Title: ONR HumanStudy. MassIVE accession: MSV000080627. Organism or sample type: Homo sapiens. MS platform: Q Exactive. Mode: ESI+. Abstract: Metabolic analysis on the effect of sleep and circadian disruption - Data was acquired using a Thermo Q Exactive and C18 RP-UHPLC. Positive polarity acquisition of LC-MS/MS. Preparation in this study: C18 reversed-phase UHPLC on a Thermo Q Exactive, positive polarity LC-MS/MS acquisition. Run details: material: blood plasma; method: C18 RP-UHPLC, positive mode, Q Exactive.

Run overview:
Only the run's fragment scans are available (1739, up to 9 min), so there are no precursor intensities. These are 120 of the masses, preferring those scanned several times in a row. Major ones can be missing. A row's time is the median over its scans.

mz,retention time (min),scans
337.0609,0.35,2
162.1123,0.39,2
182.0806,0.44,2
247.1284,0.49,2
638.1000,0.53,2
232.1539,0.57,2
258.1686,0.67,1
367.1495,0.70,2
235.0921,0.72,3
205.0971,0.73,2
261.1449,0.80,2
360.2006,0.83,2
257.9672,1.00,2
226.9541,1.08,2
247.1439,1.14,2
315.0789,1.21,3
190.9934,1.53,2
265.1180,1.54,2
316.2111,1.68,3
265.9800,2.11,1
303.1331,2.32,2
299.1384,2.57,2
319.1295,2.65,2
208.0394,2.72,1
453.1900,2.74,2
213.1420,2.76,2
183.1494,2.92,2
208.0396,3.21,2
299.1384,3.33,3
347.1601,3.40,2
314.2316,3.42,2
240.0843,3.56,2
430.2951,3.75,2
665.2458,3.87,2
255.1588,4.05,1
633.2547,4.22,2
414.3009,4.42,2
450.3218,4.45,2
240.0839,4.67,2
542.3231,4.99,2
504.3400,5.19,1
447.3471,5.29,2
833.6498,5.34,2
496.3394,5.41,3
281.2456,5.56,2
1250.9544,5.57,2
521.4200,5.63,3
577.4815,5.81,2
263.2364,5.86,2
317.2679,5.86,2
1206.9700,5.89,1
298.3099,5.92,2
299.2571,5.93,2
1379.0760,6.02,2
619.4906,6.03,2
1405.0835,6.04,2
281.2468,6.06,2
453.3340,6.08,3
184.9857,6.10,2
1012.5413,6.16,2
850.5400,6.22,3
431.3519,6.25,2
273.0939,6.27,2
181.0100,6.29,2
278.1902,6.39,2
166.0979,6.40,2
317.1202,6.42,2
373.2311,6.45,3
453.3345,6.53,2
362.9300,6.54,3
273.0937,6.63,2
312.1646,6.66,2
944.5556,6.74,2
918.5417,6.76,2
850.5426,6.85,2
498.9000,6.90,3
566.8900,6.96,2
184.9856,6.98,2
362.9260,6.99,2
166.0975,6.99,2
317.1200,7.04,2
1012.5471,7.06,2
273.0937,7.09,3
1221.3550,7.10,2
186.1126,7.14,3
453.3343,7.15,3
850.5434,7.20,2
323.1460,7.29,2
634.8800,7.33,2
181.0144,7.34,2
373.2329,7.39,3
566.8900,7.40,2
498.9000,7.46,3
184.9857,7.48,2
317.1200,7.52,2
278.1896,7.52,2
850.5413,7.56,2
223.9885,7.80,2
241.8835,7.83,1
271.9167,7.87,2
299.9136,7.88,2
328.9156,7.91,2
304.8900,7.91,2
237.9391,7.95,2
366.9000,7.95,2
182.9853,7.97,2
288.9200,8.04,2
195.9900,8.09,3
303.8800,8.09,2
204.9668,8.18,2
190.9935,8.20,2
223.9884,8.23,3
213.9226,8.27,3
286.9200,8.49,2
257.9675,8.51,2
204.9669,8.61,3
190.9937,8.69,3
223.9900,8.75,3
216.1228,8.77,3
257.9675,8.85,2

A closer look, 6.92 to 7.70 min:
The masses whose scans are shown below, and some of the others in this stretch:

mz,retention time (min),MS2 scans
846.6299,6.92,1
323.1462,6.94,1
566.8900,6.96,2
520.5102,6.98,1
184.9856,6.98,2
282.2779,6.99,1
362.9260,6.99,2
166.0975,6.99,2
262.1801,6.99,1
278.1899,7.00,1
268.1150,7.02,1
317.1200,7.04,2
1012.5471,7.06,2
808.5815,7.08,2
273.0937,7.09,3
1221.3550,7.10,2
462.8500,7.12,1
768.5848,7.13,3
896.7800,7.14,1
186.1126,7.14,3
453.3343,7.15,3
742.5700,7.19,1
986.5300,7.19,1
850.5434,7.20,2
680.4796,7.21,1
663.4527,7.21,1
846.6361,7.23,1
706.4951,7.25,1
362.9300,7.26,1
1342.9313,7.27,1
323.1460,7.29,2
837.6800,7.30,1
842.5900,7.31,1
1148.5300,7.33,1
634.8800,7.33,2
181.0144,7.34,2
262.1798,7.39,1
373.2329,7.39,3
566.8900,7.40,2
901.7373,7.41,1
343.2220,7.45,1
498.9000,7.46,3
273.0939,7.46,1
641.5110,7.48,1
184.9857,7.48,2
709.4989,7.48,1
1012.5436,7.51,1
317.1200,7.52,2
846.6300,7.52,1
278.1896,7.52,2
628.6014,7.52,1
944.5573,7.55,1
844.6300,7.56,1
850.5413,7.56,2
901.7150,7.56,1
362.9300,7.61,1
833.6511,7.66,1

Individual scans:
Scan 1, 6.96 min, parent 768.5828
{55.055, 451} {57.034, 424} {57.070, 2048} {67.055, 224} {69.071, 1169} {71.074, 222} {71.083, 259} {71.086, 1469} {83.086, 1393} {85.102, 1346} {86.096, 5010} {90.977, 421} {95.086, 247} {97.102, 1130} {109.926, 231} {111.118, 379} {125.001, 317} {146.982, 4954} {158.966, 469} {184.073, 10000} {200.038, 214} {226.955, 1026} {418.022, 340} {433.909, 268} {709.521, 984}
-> Ion formula probably C42H84NNaO7P+. Likely class: Glycerophospholipids.
Peaks:
m/z 55.055 C4H7+
m/z 57.034 C3H5O+
m/z 57.070 C4H9+
m/z 69.071 C5H9+
m/z 71.086 C5H11+
m/z 83.086 C6H11+
m/z 85.102 C6H13+
m/z 86.096 C5H12N+
m/z 97.102 C7H13+
m/z 146.982 C2H5NaO4P+

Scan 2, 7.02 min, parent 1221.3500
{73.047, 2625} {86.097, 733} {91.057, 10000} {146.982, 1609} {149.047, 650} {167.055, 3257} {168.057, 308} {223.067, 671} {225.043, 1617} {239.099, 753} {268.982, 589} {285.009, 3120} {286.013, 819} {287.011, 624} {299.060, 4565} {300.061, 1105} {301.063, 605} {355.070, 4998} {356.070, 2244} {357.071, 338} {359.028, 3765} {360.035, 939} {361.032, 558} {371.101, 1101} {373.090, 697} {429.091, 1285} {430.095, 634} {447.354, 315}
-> Likely siloxane background ion.

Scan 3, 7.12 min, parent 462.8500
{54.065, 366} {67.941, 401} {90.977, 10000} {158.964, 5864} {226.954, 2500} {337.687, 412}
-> Reads as salt cluster ion (C4H8O10Cl2Na6K+).

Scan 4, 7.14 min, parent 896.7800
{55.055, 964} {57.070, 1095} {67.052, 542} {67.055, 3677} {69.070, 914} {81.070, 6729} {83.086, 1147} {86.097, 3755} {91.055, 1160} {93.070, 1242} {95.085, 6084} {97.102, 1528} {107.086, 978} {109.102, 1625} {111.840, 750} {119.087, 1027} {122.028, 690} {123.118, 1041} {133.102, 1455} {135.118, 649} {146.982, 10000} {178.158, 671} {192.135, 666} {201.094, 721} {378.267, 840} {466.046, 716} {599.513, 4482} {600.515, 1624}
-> Low-mass fragments fit 109.102 C8H13+, 107.086 C8H11+, 97.102 C7H13+, 95.085 C7H11+, 93.070 C7H9+, 91.055 C7H7+, 86.097 C5H12N+, 83.086 C6H11+, 81.070 C6H9+, 69.070 C5H9+, 67.055 C5H7+, 57.070 C4H9+, 55.055 C4H7+. Possible markers: 86.097 (leucine or isoleucine immonium).

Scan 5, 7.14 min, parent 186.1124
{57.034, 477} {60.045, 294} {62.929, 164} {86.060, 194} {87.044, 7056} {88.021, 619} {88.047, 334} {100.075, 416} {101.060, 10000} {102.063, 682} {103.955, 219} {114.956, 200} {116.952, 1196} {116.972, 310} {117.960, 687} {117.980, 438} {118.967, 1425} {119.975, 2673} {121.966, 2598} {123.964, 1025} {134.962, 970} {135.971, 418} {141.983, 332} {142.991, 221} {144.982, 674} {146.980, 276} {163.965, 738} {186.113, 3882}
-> Ion formula probably C9H16NO3+.
Peaks:
m/z 57.034 C3H5O+
m/z 87.044 C4H7O2+ (loss of C5H9NO)
m/z 100.075 C5H10NO+ (loss of C4H6O2)
m/z 101.060 C5H9O2+ (loss of C4H7NO)
m/z 186.113 C9H16NO3+ (precursor)

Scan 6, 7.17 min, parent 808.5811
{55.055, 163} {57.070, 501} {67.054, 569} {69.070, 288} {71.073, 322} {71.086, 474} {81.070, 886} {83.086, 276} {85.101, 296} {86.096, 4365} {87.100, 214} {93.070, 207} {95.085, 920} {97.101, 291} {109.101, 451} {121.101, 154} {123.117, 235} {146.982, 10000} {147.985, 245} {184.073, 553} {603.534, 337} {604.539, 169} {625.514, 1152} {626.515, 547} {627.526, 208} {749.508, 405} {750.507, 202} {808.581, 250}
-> Ion C44H84NNaO8P+, likely [M+Na]+ of C44H84NO8P; structure open. Likely class: Glycerophospholipids.
Peaks:
m/z 57.070 C4H9+
m/z 67.054 C5H7+
m/z 71.086 C5H11+
m/z 81.070 C6H9+
m/z 86.096 C5H12N+
m/z 95.085 C7H11+
m/z 109.101 C8H13+
m/z 146.982 C2H5NaO4P+
m/z 749.508 C41H75NaO8P+ (loss of C3H9N)
m/z 808.581 C44H84NNaO8P+ (precursor)

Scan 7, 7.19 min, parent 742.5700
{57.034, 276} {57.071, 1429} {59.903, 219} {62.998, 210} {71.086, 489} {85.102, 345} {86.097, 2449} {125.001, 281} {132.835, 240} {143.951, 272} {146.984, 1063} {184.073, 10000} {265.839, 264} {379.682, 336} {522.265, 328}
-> Ion formula probably C40H82NNaO7P+.
Peaks:
m/z 57.071 C4H9+
m/z 71.086 C5H11+
m/z 86.097 C5H12N+
m/z 146.984 C4H4O4P+

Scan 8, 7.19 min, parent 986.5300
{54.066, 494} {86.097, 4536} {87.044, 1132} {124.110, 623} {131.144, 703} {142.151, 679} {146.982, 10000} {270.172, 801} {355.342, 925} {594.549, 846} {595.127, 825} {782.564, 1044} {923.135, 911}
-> Low-mass fragments fit 87.044 C4H7O2+, 86.097 C5H12N+. Possible markers: 86.097 (leucine or isoleucine immonium).

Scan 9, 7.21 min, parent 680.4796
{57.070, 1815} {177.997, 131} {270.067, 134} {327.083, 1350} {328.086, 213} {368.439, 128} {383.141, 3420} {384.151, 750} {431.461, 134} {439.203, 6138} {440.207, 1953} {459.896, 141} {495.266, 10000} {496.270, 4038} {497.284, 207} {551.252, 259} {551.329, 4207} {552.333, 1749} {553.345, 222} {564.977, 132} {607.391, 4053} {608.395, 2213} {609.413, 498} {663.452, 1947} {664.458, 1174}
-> Likely Tris(2,4-di-tert-butylphenyl)phosphate, CC(C)(C)c1ccc(OP(=O)(Oc2ccc(C(C)(C)C)cc2C(C)(C)C)Oc2ccc(C(C)(C)C)cc2C(C)(C)C)c(C(C)(C)C)c1 (C42H63O4P, [M+NH4]+). Likely class: Organic phosphoric acids and derivatives.
Peaks:
m/z 57.070 C4H9+
m/z 383.141 C22H24O4P+
m/z 439.203 C26H32O4P+
m/z 495.266 C30H40O4P+
m/z 551.329 C34H48O4P+
m/z 607.391 C38H56O4P+ (loss of C4H11N)
m/z 608.395 C38H57O4P+•
m/z 663.452 C42H64O4P+ (loss of NH3)
m/z 664.458 C42H65O4P+•
Candidates for C42H63O4P [M+NH4]+, with the chance of each:
Tris(2,4-di-tert-butylphenyl)phosphate, CC(C)(C)c1ccc(OP(=O)(Oc2ccc(C(C)(C)C)cc2C(C)(C)C)Oc2ccc(C(C)(C)C)cc2C(C)(C)C)c(C(C)(C)C)c1: 0.86
not listed: 0.14

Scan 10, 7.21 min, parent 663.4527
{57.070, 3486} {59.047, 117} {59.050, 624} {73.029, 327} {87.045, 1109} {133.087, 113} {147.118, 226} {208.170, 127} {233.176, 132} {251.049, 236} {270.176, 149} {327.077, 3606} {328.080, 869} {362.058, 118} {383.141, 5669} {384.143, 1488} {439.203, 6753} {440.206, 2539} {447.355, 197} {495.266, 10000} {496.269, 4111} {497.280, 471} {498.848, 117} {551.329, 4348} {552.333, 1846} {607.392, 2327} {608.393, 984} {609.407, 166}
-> Elutes with scan 9, and the two masses fit one molecule, C42H63O4P, as [M+NH4]+ there and [M+H]+ here. Tris(2,4-di-tert-butylphenyl)phosphate, C42H63O4P, [M+H]+, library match (level 2). SMILES CC(C)(C)c1ccc(OP(=O)(Oc2ccc(C(C)(C)C)cc2C(C)(C)C)Oc2ccc(C(C)(C)C)cc2C(C)(C)C)c(C(C)(C)C)c1 No standard was run, so an isomer is possible. Class: Organic acids and derivatives > Organic phosphoric acids and derivatives.
Peaks:
m/z 327.077 C18H16O4P+
m/z 383.141 C22H24O4P+
m/z 439.203 C26H32O4P+
m/z 495.266 C30H40O4P+
m/z 551.329 C34H48O4P+
m/z 607.392 C38H56O4P+ (loss of C4H8)

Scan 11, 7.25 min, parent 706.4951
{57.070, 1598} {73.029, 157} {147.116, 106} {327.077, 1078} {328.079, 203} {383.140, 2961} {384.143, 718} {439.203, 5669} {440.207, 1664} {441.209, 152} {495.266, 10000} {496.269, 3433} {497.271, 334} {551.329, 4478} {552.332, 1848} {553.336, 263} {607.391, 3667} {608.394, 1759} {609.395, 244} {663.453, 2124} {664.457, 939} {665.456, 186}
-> Low-mass fragments fit 57.070 C4H9+. Formula candidates: C37H74NO7P2+, score 0.12.

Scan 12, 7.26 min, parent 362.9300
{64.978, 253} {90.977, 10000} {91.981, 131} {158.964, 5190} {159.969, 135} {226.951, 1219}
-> Likely salt cluster ion.

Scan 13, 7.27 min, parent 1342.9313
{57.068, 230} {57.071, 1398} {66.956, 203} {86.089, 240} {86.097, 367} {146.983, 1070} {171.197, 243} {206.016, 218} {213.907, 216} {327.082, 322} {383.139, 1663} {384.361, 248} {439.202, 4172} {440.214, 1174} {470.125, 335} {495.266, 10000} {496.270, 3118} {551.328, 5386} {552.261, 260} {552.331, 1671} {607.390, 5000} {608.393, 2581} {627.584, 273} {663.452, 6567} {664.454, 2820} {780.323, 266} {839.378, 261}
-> Elutes with scan 9, and the two masses fit one molecule, C42H63O4P, as [M+NH4]+ there and [2M+NH4]+ here. That would make the ion C84H130NO8P2+.

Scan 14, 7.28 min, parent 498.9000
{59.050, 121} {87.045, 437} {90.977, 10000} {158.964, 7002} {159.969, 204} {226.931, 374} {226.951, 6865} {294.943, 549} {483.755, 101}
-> Likely salt cluster ion.

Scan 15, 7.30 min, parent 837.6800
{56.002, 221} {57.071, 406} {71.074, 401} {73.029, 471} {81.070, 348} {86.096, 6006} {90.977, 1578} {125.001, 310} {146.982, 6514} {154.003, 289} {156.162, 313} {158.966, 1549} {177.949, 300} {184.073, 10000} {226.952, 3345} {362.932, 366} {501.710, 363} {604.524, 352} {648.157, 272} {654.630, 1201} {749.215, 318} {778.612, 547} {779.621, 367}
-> Ion formula probably C47H95N2NaO6P+.
Peaks:
m/z 57.071 C4H9+
m/z 73.029 C3H5O2+
m/z 86.096 C5H12N+
m/z 146.982 C2H5NaO4P+
m/z 778.612 C44H86NNaO6P+ (loss of C3H9N)

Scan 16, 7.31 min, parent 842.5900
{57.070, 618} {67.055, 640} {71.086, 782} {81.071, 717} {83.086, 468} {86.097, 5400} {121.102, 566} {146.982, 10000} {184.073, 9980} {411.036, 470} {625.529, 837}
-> Ion formula probably C46H85NO10P+.
Peaks:
m/z 57.070 C4H9+
m/z 67.055 C5H7+
m/z 71.086 C5H11+
m/z 81.071 C6H9+
m/z 83.086 C6H11+
m/z 86.097 C5H12N+
m/z 184.073 C5H15NO4P+
m/z 625.529 C38H74O4P+

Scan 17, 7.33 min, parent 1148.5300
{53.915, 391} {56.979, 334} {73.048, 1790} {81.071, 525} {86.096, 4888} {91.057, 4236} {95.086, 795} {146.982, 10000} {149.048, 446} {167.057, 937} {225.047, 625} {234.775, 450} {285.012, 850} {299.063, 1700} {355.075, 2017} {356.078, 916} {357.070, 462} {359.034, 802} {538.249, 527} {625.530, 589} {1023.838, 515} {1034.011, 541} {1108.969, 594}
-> Low-mass fragments fit 95.086 C7H11+, 86.096 C5H12N+, 81.071 C6H9+. Possible markers: 86.096 (leucine or isoleucine immonium).

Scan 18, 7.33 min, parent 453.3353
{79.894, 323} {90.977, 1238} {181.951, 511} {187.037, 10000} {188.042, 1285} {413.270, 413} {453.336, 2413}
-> Ion formula probably C28H46NaO3+.
Peaks:
m/z 187.037 C9H8NaO3+
m/z 453.336 C28H46NaO3+ (precursor)
Candidates for C28H46O3 [M+Na]+, with the chance of each:
Cc1c(O)cc2c(c1C=O)OC(C)(CCCC(C)CCCC(C)CCCC(C)C)CC2: 0.11
Cc1cc(O)c(C=O)c2c1OC(C)(CCCC(C)CCCC(C)CCCC(C)C)CC2: 0.10
CC(=O)c1c(O)ccc2c1OC(C)(CCCC(C)CCCC(C)CCCC(C)C)CC2: 0.06
CC(=O)c1cc2c(cc1O)OC(C)(CCCC(C)CCCC(C)CCCC(C)C)CC2: 0.04
not listed: 0.69

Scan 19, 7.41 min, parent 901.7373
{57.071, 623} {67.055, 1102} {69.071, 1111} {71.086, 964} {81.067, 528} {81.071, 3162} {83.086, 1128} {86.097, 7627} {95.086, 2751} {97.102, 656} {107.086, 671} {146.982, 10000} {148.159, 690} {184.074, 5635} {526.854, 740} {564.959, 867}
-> Low-mass fragments fit 107.086 C8H11+, 95.086 C7H11+, 86.097 C5H12N+, 83.086 C6H11+, 81.071 C6H9+, 71.086 C5H11+, 69.071 C5H9+, 67.055 C5H7+, 57.071 C4H9+.

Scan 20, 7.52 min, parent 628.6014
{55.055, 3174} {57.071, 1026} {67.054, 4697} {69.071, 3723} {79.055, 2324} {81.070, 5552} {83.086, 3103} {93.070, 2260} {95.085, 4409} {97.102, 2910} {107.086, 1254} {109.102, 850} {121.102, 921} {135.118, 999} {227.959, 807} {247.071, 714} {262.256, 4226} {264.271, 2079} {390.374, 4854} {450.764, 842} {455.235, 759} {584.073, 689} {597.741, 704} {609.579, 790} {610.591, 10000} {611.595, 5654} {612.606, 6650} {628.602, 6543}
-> Losses from the precursor: H2O to 610.591. Low-mass fragments fit 121.102 C9H13+, 109.102 C8H13+, 107.086 C8H11+, 97.102 C7H13+, 95.085 C7H11+, 93.070 C7H9+, 83.086 C6H11+, 81.070 C6H9+, 79.055 C6H7+, 69.071 C5H9+, 67.054 C5H7+, 57.071 C4H9+, 55.055 C4H7+.

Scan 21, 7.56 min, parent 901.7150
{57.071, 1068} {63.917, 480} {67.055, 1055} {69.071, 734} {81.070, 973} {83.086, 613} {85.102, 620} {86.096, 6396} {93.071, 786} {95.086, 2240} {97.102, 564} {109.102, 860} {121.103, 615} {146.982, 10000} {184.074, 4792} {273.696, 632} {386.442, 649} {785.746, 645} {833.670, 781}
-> Low-mass fragments fit 97.102 C7H13+, 95.086 C7H11+, 93.071 C7H9+, 86.096 C5H12N+, 85.102 C6H13+, 83.086 C6H11+, 81.070 C6H9+, 69.071 C5H9+, 67.055 C5H7+, 57.071 C4H9+.

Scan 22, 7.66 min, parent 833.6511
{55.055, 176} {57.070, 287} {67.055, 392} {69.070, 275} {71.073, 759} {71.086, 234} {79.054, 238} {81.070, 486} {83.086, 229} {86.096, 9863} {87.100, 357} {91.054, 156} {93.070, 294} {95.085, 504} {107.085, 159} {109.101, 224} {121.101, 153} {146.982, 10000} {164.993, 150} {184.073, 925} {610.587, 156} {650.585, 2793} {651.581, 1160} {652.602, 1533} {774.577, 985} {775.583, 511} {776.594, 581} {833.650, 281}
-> Ion C47H91N2NaO6P+, likely [M+Na]+ of C47H91N2O6P; structure open. Likely class: Sphingolipids.
Peaks:
m/z 81.070 C6H9+
m/z 86.096 C5H12N+
m/z 95.085 C7H11+
m/z 146.982 C2H5NaO4P+
m/z 774.577 C44H82NNaO6P+ (loss of C3H9N)
m/z 776.594 C44H84NNaO6P+ (loss of C3H7N)
m/z 833.650 C47H91N2NaO6P+ (precursor)

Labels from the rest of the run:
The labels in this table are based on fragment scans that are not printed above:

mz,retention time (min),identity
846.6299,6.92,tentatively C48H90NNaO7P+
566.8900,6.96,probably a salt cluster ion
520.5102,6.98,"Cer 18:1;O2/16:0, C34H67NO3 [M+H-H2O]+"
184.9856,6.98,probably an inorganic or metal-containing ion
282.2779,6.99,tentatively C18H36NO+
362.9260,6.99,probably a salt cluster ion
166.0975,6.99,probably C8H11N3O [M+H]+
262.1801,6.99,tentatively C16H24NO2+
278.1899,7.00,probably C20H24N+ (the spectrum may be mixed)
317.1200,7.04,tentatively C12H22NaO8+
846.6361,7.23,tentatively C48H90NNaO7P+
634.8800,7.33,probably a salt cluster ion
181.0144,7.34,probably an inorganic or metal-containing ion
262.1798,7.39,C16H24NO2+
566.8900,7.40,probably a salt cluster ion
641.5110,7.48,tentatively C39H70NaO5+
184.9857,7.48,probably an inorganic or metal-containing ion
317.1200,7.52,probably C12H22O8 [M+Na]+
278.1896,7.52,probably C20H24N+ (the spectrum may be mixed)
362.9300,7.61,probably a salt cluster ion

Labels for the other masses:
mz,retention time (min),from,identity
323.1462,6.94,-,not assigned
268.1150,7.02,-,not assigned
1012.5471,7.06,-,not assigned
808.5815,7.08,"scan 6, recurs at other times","probably C44H84NO8P [M+Na]+ (perhaps background, or a peak's tail)"
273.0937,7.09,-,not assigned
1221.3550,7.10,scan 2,probably a siloxane background ion
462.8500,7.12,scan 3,probably a salt cluster ion
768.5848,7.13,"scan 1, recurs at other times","tentatively C42H84NNaO7P+ (perhaps background, or a peak's tail)"
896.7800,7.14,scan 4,not assigned
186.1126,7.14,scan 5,tentatively C9H16NO3+
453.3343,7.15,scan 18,tentatively C28H46NaO3+
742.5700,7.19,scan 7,tentatively C40H82NNaO7P+
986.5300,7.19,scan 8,not assigned
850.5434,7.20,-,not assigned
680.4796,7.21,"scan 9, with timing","probably [M+NH4]+ of the molecule that gives 663.4527 (putatively Tris(2,4-di-tert-butylphenyl)phosphate), usually a lab contaminant"
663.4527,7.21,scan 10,"putatively Tris(2,4-di-tert-butylphenyl)phosphate, C42H63O4P [M+H]+, usually a lab contaminant"
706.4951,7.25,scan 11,not assigned
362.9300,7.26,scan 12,probably a salt cluster ion
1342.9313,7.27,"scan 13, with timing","probably [2M+NH4]+ of the molecule that gives 663.4527 (putatively Tris(2,4-di-tert-butylphenyl)phosphate), usually a lab contaminant"
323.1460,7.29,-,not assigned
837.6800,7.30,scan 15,tentatively C47H95N2NaO6P+
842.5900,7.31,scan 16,tentatively C46H85NO10P+
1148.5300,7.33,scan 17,not assigned
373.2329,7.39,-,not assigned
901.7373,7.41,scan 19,not assigned
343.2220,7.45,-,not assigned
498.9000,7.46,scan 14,probably a salt cluster ion
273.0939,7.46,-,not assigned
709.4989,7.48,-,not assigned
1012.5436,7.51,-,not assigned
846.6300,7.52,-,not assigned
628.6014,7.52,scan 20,not assigned
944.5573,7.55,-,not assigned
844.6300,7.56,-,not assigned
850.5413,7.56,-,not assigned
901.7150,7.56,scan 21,not assigned
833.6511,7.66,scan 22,probably C47H91N2O6P [M+Na]+

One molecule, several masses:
- At 7.21 min, 3 masses probably come from one molecule, putatively Tris(2,4-di-tert-butylphenyl)phosphate (C42H63O4P), usually a lab contaminant: 663.4527 [M+H]+, 680.4796 [M+NH4]+ and 1342.9313 [2M+NH4]+.